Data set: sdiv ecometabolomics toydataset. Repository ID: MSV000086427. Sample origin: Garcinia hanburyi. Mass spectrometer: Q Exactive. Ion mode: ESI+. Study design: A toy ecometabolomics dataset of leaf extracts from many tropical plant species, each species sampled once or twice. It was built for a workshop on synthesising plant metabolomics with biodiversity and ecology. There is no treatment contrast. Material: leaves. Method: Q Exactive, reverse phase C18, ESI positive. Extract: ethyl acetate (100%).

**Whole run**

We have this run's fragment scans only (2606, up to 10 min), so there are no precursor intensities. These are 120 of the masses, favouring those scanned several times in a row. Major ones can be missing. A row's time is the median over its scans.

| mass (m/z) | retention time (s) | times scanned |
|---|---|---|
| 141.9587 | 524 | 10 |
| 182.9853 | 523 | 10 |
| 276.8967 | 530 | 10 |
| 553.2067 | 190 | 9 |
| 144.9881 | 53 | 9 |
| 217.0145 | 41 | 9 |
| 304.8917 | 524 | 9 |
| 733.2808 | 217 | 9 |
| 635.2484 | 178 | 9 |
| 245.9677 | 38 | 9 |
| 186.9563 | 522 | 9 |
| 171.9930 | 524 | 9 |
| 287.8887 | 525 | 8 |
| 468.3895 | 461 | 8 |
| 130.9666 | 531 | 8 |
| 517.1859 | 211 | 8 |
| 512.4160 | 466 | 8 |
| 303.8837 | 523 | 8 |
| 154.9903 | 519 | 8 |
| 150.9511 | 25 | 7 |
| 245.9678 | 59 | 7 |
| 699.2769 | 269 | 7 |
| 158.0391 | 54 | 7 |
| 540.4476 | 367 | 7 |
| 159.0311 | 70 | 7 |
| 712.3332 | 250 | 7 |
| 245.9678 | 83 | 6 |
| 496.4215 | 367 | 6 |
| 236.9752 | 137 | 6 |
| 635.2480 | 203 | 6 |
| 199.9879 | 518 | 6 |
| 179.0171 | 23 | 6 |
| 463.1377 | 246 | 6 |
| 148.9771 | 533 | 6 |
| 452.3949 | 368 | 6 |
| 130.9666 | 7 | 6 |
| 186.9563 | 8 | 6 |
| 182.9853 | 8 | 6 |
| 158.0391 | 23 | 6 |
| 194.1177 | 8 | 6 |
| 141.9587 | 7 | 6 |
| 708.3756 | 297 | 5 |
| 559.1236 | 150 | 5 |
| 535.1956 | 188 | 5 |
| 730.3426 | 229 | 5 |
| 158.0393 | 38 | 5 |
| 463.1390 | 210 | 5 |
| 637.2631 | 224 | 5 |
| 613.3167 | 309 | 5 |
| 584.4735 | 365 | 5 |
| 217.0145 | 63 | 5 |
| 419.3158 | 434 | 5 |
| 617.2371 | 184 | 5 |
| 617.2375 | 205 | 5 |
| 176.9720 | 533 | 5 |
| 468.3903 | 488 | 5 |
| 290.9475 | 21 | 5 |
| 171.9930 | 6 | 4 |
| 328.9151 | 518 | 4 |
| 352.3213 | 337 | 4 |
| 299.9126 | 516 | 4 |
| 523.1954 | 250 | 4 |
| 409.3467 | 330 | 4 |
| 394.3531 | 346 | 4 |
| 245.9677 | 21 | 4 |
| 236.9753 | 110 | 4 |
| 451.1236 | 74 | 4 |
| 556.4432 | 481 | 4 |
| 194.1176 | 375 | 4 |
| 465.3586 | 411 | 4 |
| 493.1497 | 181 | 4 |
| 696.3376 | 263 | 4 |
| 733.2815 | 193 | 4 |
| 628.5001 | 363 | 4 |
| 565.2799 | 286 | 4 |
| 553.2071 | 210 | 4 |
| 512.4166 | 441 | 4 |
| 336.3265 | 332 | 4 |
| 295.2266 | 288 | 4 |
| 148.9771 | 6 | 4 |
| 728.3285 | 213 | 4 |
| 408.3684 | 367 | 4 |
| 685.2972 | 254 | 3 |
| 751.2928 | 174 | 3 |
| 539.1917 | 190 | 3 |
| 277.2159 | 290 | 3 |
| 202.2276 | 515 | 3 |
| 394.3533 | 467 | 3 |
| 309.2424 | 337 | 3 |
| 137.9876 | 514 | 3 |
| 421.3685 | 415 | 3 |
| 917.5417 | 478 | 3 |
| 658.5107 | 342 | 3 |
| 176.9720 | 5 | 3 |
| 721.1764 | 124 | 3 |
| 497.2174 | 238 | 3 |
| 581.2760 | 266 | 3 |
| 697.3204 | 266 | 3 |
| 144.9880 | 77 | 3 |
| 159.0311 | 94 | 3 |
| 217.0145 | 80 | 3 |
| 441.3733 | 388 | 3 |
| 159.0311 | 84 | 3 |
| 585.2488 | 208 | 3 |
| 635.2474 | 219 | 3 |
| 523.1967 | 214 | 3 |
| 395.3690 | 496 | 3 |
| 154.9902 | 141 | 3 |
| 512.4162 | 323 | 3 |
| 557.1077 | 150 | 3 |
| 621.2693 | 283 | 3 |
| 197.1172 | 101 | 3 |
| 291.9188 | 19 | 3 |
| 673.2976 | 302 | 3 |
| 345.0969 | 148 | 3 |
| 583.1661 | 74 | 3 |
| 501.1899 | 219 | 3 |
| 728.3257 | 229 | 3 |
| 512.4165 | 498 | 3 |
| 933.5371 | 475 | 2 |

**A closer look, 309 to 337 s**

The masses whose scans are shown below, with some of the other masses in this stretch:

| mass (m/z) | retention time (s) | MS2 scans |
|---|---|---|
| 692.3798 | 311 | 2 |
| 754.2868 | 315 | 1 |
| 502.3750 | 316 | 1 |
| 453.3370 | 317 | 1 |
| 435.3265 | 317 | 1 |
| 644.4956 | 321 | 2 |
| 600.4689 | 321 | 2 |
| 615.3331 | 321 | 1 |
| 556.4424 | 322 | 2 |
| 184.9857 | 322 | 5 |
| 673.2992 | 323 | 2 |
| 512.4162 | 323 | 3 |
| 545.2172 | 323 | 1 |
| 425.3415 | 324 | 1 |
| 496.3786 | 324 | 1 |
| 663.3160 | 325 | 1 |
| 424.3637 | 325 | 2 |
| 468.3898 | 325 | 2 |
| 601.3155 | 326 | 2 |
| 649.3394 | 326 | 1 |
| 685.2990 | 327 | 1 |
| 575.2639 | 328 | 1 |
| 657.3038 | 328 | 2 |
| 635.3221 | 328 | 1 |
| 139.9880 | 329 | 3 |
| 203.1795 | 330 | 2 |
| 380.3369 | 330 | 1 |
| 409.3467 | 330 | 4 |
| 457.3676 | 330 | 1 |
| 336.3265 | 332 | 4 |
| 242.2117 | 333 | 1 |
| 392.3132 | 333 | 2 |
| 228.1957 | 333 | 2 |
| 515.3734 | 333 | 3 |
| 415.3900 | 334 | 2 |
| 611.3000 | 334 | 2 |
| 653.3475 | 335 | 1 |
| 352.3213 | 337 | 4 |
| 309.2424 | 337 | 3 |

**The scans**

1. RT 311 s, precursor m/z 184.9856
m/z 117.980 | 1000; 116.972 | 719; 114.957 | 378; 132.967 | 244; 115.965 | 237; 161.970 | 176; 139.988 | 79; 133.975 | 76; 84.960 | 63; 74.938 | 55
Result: Likely inorganic or metal-containing ion.

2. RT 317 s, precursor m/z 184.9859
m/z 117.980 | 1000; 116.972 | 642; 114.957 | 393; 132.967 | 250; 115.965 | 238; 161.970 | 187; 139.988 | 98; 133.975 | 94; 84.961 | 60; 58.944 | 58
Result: Likely inorganic or metal-containing ion.

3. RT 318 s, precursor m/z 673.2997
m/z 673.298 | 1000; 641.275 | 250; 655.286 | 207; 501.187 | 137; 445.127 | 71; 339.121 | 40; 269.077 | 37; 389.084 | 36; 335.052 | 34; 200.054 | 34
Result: Precursor loses CH4O to 641.275. Tentative formulas, best first: C37H44F3O8+ 0.77; C34H45N2O12+ 0.20. Top candidate: [M+H]+ of C37H43F3O8. Assuming C37H44F3O8+: fragments: 655.286 C37H42F3O7+, 641.275 C36H40F3O7+, 501.187 C28H28F3O5+, 445.127 C24H20F3O5+.

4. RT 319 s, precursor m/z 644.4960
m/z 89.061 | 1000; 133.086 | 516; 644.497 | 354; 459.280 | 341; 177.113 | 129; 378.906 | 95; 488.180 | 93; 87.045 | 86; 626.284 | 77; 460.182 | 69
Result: C32H70NO11+; most likely C32H66O11 as [M+NH4]+. No structure assigned.
Assigned peaks:
  644.497 precursor
  459.280 C20H43O11+
  177.113 C8H17O4+
  133.086 C6H13O3+
  89.061 C4H9O2+
  87.045 C4H7O2+
Structure candidates for C32H66O11 [M+NH4]+, most likely first:
  CCCCCCCCCCCCOCCOCCOCCOCCOCCOCCOCCOCCOCCOCCO: 0.37
  CC(C)CC(C)CC(CC(C)C)OCCOCCOCCOCCOCCOCCOCCOCCOCCOCCO: 0.06
  CCCCCCCCCCC(C)OCCOCCOCCOCCOCCOCCOCCOCCOCCOCCO (in silico): 0.04
  not listed: 0.53

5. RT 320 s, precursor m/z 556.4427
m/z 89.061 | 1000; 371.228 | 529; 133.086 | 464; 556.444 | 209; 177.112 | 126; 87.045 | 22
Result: C28H62NO9+; most likely C28H58O9 as [M+NH4]+. No structure assigned.
Assigned peaks:
  556.444 precursor
  371.228 C16H35O9+
  177.112 C8H17O4+
  133.086 C6H13O3+
  89.061 C4H9O2+
Structure candidates for C28H58O9 [M+NH4]+, most likely first:
  Octaethylene glycol monododecyl ether, CCCCCCCCCCCCOCCOCCOCCOCCOCCOCCOCCOCCO: 0.54
  not listed: 0.46

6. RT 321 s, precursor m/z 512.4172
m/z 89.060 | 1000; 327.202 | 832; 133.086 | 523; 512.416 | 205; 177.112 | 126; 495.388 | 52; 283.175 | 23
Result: C26H58NO8+; most likely C26H54O8 as [M+NH4]+. No structure assigned.
Assigned peaks:
  512.416 precursor
  495.388 C26H55O8+ (NH3 lost)
  327.202 C14H31O8+
  177.112 C8H17O4+
  133.086 C6H13O3+
  89.060 C4H9O2+

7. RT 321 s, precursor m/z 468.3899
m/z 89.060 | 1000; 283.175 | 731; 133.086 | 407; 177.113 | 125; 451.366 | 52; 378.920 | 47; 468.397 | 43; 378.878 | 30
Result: C24H54NO7+; most likely C24H50O7 as [M+NH4]+. No structure assigned. Likely class: Organooxygen compounds.
Assigned peaks:
  451.366 C24H51O7+ (NH3 lost)
  283.175 C12H27O7+
Structure candidates for C24H50O7 [M+NH4]+, most likely first:
  Hexaethylene glycol monododecyl ether, CCCCCCCCCCCCOCCOCCOCCOCCOCCOCCO: 0.21
  CCCCCCCCCCC(C)OCCOCCOCCOCCOCCOCCO (in silico): 0.05
  not listed: 0.74

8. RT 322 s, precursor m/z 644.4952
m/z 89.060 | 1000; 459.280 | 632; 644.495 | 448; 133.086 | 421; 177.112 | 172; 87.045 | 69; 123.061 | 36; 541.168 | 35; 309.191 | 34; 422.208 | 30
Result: C32H70NO11+; most likely C32H66O11 as [M+NH4]+. No structure assigned.
Assigned peaks:
  644.495 precursor
  459.280 C20H43O11+
  177.112 C8H17O4+
  133.086 C6H13O3+
  89.060 C4H9O2+
  87.045 C4H7O2+
Structure candidates for C32H66O11 [M+NH4]+, most likely first:
  CCCCCCCCCCCCOCCOCCOCCOCCOCCOCCOCCOCCOCCOCCO: 0.37
  CC(C)CC(C)CC(CC(C)C)OCCOCCOCCOCCOCCOCCOCCOCCOCCOCCO: 0.06
  CCCCCCCCCCC(C)OCCOCCOCCOCCOCCOCCOCCOCCOCCOCCO (in silico): 0.04
  not listed: 0.53

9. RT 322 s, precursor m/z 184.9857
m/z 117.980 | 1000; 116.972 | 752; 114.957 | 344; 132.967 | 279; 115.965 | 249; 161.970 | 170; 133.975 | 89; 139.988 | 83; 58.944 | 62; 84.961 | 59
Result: Likely inorganic or metal-containing ion.

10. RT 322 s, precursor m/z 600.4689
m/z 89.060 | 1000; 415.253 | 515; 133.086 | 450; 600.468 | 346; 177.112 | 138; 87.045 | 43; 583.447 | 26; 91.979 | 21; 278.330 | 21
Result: Likely Polidocanol, CCCCCCCCCCCCOCCOCCOCCOCCOCCOCCOCCOCCOCCO or a close isomer (C30H62O10, [M+NH4]+).
Assigned peaks:
  600.468 precursor
  415.253 C18H39O10+
  177.112 C8H17O4+
  133.086 C6H13O3+
  89.060 C4H9O2+
  87.045 C4H7O2+

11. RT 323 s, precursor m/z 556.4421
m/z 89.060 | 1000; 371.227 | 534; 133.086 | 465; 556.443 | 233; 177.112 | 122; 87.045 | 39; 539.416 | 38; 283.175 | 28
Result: C28H62NO9+; most likely C28H58O9 as [M+NH4]+. No structure assigned. Likely class: Organooxygen compounds.
Assigned peaks:
  556.443 precursor
  371.227 C16H35O9+
  177.112 C8H17O4+
  133.086 C6H13O3+
  89.060 C4H9O2+
Structure candidates for C28H58O9 [M+NH4]+, most likely first:
  Octaethylene glycol monododecyl ether, CCCCCCCCCCCCOCCOCCOCCOCCOCCOCCOCCOCCO: 0.54
  not listed: 0.46

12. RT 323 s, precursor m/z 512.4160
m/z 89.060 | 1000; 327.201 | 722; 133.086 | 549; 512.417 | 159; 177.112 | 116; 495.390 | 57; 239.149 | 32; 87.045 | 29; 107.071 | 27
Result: C26H58NO8+; most likely C26H54O8 as [M+NH4]+. No structure assigned.
Assigned peaks:
  512.417 precursor
  495.390 C26H55O8+ (NH3 lost)
  327.201 C14H31O8+
  177.112 C8H17O4+
  133.086 C6H13O3+
  89.060 C4H9O2+

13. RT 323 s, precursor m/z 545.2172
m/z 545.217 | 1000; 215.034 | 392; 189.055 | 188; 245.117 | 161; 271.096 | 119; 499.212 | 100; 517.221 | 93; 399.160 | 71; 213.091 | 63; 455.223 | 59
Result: Ion formula probably C32H33O8+.
Assigned peaks:
  545.217 precursor
  517.221 C31H33O7+ (CO lost)
  499.212 C31H31O6+ (CH2O2 lost)
  455.223 C30H31O4+ (C2H2O4 lost)
  399.160 C26H23O4+
  271.096 C16H15O4+
  245.117 C15H17O3+
  215.034 C12H7O4+
  213.091 C14H13O2+
  189.055 C11H9O3+

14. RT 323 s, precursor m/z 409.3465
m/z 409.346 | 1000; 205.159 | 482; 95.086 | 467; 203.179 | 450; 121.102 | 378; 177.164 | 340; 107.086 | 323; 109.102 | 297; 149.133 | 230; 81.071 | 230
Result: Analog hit: Katonic acid | CC1(C(=O)O)CCC2(C)CCC3(C)C(=CCC4C5(C)CCC(O)C(C)(C)C5CCC43C)C2C1 | [M+H-H2O]+ | delta -30.0106 | -CH2O. Ion formula C29H45O+. The scaffold is a hypothesis.
Assigned peaks:
  409.346 precursor
  205.159 C14H21O+
  203.179 C15H23+
  177.164 C13H21+
  149.133 C11H17+
  121.102 C9H13+
  109.102 C8H13+
  107.086 C8H11+
  95.086 C7H11+
  81.071 C6H9+

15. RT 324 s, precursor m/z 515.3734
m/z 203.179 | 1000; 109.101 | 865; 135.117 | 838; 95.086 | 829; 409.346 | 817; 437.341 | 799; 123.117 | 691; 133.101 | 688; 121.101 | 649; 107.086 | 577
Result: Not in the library, but it fragments like a known compound (C=C(C)C1CCC2(COC(C)=O)CCC3(C)C(CCC4C5(C)CCC(=O)C(C)(C)C5CCC43C)C12) offset by +31.9898 = +O2. So [M+H]+ of C32H50O5. Most simply two more oxygens, position undetermined. The link is tentative.
Assigned peaks:
  437.341 C30H45O2+ (C2H6O3 lost)
  203.179 C15H23+
  135.117 C10H15+
  133.101 C10H13+
  123.117 C9H15+
  121.101 C9H13+
  109.101 C8H13+
  107.086 C8H11+
  95.086 C7H11+

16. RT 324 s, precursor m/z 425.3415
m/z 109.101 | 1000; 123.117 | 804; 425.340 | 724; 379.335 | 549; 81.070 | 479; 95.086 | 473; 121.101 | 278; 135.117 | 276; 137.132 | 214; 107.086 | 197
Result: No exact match. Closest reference: Betulinic Acid, C=C(C)C1CCC2(C(=O)O)CCC3(C)C(CCC4C5(C)CCC(O)C(C)(C)C5CCC43C)C12 ([M+H-H2O]+ 439.3571), shifted by -14.0157 (-CH2). Ion formula C29H45O2+. Treat the relationship as a lead only.
Assigned peaks:
  425.340 precursor
  379.335 C28H43+ (CH2O2 lost)
  137.132 C10H17+
  135.117 C10H15+
  123.117 C9H15+
  121.101 C9H13+
  109.101 C8H13+
  107.086 C8H11+
  95.086 C7H11+
  81.070 C6H9+

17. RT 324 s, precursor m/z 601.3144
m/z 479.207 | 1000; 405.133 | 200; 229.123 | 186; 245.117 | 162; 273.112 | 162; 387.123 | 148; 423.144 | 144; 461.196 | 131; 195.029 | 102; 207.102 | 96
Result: Tentative formulas, best first: C37H45O7+ 0.47; C35H46NaO7+ 0.17.

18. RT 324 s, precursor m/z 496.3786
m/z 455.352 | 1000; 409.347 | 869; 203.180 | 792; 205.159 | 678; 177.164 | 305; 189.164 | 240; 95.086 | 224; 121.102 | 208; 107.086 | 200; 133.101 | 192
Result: The ion is C32H50NO3+.
Assigned peaks:
  455.352 C30H47O3+ (C2H3N lost)
  409.347 C29H45O+ (C3H5NO2 lost)
  205.159 C14H21O+
  203.180 C15H23+
  189.164 C14H21+
  177.164 C13H21+
  133.101 C10H13+
  121.102 C9H13+
  107.086 C8H11+
  95.086 C7H11+

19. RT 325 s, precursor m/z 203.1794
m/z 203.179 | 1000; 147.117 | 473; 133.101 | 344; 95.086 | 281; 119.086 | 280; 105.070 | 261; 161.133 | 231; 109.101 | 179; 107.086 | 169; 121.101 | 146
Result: The ion is C15H23+.
Assigned peaks:
  203.179 precursor
  161.133 C12H17+ (C3H6 lost)
  147.117 C11H15+ (C4H8 lost)
  133.101 C10H13+ (C5H10 lost)
  121.101 C9H13+ (C6H10 lost)
  119.086 C9H11+ (C6H12 lost)
  109.101 C8H13+ (C7H10 lost)
  107.086 C8H11+ (C7H12 lost)
  105.070 C8H9+ (C7H14 lost)
  95.086 C7H11+

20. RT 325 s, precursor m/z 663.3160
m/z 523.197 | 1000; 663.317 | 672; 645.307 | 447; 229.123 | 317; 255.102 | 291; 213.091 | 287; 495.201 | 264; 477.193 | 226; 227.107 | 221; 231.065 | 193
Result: Ion formula probably C38H47O10+.
Assigned peaks:
  663.317 precursor
  645.307 C38H45O9+ (H2O lost)
  523.197 C29H31O9+
  495.201 C28H31O8+
  477.193 C28H29O7+
  255.102 C16H15O3+
  231.065 C13H11O4+
  229.123 C15H17O2+
  227.107 C15H15O2+
  213.091 C14H13O2+

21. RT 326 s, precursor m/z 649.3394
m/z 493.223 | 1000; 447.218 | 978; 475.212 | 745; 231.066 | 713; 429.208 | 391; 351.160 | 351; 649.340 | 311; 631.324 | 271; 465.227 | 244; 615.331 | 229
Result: Tentative formulas, best first: C38H49O9+ 0.39.

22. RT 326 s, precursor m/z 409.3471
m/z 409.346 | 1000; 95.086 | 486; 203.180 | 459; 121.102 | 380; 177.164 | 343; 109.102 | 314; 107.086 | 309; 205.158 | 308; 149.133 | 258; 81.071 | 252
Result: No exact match. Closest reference: 17(21)-Hopen-6-one, CC(C)C1=C2CCC3(C)C(CCC4C5(C)CCCC(C)(C)C5C(=O)CC43C)C2(C)CC1 ([M+H]+ 425.3778), shifted by -16.0313 (-CH4). So [M+H]+ of C29H44O. The formula is firmer than the structure.
Assigned peaks:
  409.346 precursor
  205.158 C14H21O+
  203.180 C15H23+
  177.164 C13H21+
  149.133 C11H17+
  121.102 C9H13+
  109.102 C8H13+
  107.086 C8H11+
  95.086 C7H11+
  81.071 C6H9+

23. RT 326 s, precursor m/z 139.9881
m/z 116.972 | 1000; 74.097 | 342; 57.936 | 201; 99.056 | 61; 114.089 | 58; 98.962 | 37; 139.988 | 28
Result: Likely inorganic or metal-containing ion. A better scan would help confirm this.

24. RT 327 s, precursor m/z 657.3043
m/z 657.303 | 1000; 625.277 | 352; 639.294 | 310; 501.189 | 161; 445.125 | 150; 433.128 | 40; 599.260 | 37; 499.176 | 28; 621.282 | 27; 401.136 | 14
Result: Precursor loses H2O to 639.294, CH4O to 625.277. Tentative formulas, best first: C37H46NaO9+ 0.70. Top candidate: [M+Na]+ of C37H46O9. Assuming C37H46NaO9+: assigned ions: 639.294 C37H44NaO8+, 625.277 C36H42NaO8+, 599.260 C34H40NaO8+, 501.189 C28H30NaO7+, 499.176 C28H28NaO7+, 445.125 C24H22NaO7+, 401.136 C23H22NaO5+.

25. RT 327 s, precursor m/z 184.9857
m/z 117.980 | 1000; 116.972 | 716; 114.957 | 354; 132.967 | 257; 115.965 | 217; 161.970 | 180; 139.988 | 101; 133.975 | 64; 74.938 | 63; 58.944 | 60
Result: Likely inorganic or metal-containing ion.

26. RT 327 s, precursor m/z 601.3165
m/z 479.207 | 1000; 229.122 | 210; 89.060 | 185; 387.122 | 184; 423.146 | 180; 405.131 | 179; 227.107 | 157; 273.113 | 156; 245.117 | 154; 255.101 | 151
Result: Fragments with one fitting formula: 89.060 C4H9O2+. Tentative formulas, best first: C37H45O7+ 0.38.

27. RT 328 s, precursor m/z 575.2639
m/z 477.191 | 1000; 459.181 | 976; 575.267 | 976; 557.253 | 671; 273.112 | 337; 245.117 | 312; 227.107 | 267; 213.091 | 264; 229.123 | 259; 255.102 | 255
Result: Precursor loses H2O to 557.253. Tentative formulas, best first: C34H39O8+ 0.80; C27H44O11P+ 0.10. Assuming C34H39O8+: assigned ions: 557.253 C34H37O7+, 477.191 C28H29O7+, 459.181 C28H27O6+, 273.112 C16H17O4+, 255.102 C16H15O3+, 245.117 C15H17O3+, 229.123 C15H17O2+, 227.107 C15H15O2+, 213.091 C14H13O2+.

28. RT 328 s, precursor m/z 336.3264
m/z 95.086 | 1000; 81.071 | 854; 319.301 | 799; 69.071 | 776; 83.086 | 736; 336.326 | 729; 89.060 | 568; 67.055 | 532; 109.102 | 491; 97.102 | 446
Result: Tentatively the lipid FA 22:2 amide (C22H41NO, [M+H]+).
Assigned peaks:
  336.326 precursor
  319.301 C22H39O+ (NH3 lost)
  109.102 C8H13+
  97.102 C7H13+
  95.086 C7H11+
  83.086 C6H11+
  81.071 C6H9+
  69.071 C5H9+
  67.055 C5H7+

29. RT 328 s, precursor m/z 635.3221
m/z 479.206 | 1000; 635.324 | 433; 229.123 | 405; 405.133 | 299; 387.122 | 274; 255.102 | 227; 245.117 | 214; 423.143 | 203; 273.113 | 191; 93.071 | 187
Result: Tentative formulas, best first: C37H47O9+ 0.76. Top candidate: [M+H]+ of C37H46O9. Assuming C37H47O9+: assigned ions: 479.206 C28H31O7+, 423.143 C24H23O7+, 405.133 C24H21O6+, 387.122 C24H19O5+, 273.113 C16H17O4+, 255.102 C16H15O3+, 245.117 C15H17O3+, 229.123 C15H17O2+, 93.071 C7H9+.

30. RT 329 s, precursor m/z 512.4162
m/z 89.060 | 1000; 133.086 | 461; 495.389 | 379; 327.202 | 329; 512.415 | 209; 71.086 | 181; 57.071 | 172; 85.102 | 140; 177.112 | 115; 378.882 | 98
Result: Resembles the [M+NH4]+ spectrum of Polidocanol (CCCCCCCCCCCCOCCOCCOCCOCCOCCOCCOCCOCCOCCO, m/z 600.4681); the precursor differs by -C4H8O2. Likely C26H54O8, observed as [M+NH4]+. Treat the relationship as a lead only.
Assigned peaks:
  512.415 precursor
  495.389 C26H55O8+ (NH3 lost)
  327.202 C14H31O8+
  177.112 C8H17O4+
  133.086 C6H13O3+
  89.060 C4H9O2+
  85.102 C6H13+
  71.086 C5H11+
  57.071 C4H9+

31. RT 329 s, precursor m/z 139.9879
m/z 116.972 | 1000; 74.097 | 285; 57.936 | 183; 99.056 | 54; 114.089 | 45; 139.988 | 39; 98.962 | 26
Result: Likely inorganic or metal-containing ion. A better scan would help confirm this.

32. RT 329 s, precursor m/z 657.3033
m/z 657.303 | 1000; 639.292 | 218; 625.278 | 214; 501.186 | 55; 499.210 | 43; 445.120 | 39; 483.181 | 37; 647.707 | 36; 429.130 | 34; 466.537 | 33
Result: Precursor loses H2O to 639.292, CH4O to 625.278.

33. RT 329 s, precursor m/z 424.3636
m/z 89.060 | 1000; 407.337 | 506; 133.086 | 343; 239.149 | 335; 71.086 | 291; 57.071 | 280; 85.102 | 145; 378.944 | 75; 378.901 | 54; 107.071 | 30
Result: Likely Laureth-5, CCCCCCCCCCCCOCCOCCOCCOCCOCCO or a close isomer (C22H46O6, [M+NH4]+). Likely class: Organooxygen compounds.
Assigned peaks:
  407.337 C22H47O6+ (NH3 lost)
  239.149 C10H23O6+
  85.102 C6H13+
  71.086 C5H11+
  57.071 C4H9+

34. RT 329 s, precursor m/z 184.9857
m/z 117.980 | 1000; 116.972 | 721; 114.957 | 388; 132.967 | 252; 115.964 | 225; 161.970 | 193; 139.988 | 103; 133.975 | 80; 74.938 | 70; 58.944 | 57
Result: Likely inorganic or metal-containing ion.

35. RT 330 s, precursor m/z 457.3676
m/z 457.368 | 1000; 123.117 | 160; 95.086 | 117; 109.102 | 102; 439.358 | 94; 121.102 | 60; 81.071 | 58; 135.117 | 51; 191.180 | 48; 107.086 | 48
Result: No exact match. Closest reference: Protopanaxatriol, CC(C)=CCCC(C)(O)C1CCC2(C)C1C(O)CC1C3(C)CCC(O)C(C)(C)C3C(O)CC12C ([M+H-2H2O]+ 441.3727), shifted by +15.9949 (+O). That gives C30H49O3+. The formula is firmer than the structure.
Assigned peaks:
  457.368 precursor
  439.358 C30H47O2+ (H2O lost)
  135.117 C10H15+
  123.117 C9H15+
  121.102 C9H13+
  109.102 C8H13+
  107.086 C8H11+
  95.086 C7H11+
  81.071 C6H9+

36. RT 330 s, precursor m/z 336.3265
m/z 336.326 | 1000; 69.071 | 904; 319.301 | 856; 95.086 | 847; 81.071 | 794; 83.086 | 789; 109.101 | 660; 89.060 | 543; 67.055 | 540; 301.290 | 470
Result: The ion is C22H42NO+.
Assigned peaks:
  336.326 precursor
  319.301 C22H39O+ (NH3 lost)
  301.290 C22H37+ (H2O + NH3 lost)
  109.101 C8H13+
  95.086 C7H11+
  83.086 C6H11+
  81.071 C6H9+
  69.071 C5H9+
  67.055 C5H7+

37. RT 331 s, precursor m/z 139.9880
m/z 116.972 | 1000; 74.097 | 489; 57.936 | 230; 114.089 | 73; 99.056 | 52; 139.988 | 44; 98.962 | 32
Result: Likely inorganic or metal-containing ion. A better scan would help confirm this.

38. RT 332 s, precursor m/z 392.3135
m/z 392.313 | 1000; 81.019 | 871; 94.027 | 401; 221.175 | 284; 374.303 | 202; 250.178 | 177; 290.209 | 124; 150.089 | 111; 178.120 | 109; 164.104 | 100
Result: Ion formula probably C22H43NNaO3+.
Assigned peaks:
  392.313 precursor
  374.303 C22H41NNaO2+ (H2O lost)
  290.209 C16H29NNaO2+
  250.178 C13H25NNaO2+
  178.120 C9H17NNaO+
  164.104 C8H15NNaO+
  150.089 C7H13NNaO+
  94.027 C3H5NNaO+

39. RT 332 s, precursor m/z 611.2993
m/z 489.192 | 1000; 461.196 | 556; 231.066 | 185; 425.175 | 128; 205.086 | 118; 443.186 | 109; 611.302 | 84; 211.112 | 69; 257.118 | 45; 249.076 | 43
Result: Tentative formulas, best first: C38H43O7+ 0.33.

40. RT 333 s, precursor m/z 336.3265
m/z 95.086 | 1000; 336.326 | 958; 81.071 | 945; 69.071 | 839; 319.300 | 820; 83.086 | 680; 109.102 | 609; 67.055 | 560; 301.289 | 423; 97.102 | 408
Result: The ion is C22H42NO+.
Assigned peaks:
  336.326 precursor
  319.300 C22H39O+ (NH3 lost)
  301.289 C22H37+ (H2O + NH3 lost)
  109.102 C8H13+
  97.102 C7H13+
  95.086 C7H11+
  83.086 C6H11+
  81.071 C6H9+
  69.071 C5H9+
  67.055 C5H7+

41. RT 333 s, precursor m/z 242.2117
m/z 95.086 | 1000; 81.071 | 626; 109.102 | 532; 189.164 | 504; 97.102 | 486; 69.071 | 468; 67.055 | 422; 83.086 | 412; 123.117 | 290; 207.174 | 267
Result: The ion is C14H28NO2+.
Assigned peaks:
  207.174 C14H23O+ (H2O + NH3 lost)
  189.164 C14H21+ (2 H2O + NH3 lost)
  123.117 C9H15+
  109.102 C8H13+
  97.102 C7H13+
  95.086 C7H11+
  83.086 C6H11+
  81.071 C6H9+
  69.071 C5H9+
  67.055 C5H7+

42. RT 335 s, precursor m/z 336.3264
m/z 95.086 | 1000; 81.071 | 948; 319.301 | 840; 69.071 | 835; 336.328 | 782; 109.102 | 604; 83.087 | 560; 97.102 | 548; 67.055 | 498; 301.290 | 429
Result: The ion is C22H42NO+.
Assigned peaks:
  336.328 precursor
  319.301 C22H39O+ (NH3 lost)
  301.290 C22H37+ (H2O + NH3 lost)
  109.102 C8H13+
  97.102 C7H13+
  95.086 C7H11+
  83.087 C6H11+
  81.071 C6H9+
  69.071 C5H9+
  67.055 C5H7+

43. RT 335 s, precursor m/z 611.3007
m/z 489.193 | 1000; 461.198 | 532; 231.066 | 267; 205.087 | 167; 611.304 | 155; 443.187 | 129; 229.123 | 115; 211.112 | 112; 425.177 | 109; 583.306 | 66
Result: Tentative formulas, best first: C38H43O7+ 0.38.

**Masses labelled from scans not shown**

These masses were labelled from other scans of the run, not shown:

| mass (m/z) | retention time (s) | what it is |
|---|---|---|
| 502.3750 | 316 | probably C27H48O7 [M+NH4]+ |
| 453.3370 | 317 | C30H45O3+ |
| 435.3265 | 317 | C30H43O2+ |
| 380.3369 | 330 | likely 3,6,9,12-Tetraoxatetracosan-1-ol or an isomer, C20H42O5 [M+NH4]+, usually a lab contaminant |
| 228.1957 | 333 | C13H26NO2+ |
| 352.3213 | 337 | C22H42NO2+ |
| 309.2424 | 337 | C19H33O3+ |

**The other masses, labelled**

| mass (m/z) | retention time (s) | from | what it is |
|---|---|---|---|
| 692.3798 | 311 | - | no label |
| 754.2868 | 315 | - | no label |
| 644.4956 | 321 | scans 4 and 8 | probably C32H66O11 [M+NH4]+, in a PEG-type series, so probably a contaminant |
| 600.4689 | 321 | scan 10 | likely Polidocanol or an isomer, C30H62O10 [M+NH4]+, usually a lab contaminant |
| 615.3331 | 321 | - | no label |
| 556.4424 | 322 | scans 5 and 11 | probably C28H58O9 [M+NH4]+, in a PEG-type series, so probably a contaminant |
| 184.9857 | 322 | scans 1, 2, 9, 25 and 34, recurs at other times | probably an inorganic or metal-containing ion (perhaps background, or a peak's tail) |
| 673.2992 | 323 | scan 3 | no label |
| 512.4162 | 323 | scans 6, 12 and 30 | probably C26H54O8 [M+NH4]+, in a PEG-type series, so probably a contaminant |
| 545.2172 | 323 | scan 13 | tentatively C32H33O8+ |
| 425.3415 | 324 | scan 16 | C29H45O2+ |
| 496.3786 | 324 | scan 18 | C32H50NO3+ |
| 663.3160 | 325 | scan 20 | tentatively C38H47O10+ |
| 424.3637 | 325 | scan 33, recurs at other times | likely Laureth-5 or an isomer, C22H46O6 [M+NH4]+, usually a lab contaminant (perhaps background, or a peak's tail) |
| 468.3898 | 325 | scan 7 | probably C24H50O7 [M+NH4]+, in a PEG-type series, so probably a contaminant |
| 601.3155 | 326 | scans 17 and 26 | no label |
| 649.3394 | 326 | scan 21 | no label |
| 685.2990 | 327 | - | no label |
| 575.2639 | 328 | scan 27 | no label |
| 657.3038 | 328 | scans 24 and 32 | no label |
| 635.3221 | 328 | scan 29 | no label |
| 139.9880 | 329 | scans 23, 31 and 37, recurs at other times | probably an inorganic or metal-containing ion (perhaps background, or a peak's tail) |
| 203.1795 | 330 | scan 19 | C15H23+ |
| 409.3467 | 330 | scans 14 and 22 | probably C29H44O [M+H]+ |
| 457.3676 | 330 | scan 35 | C30H49O3+ |
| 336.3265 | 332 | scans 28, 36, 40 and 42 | tentatively FA 22:2 amide, C22H41NO [M+H]+, usually a lab contaminant |
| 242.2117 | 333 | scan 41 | C14H28NO2+ |
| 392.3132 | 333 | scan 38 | tentatively C22H43NNaO3+ |
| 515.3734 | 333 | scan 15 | probably C32H50O5 [M+H]+ |
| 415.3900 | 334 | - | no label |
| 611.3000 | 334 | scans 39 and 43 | no label |
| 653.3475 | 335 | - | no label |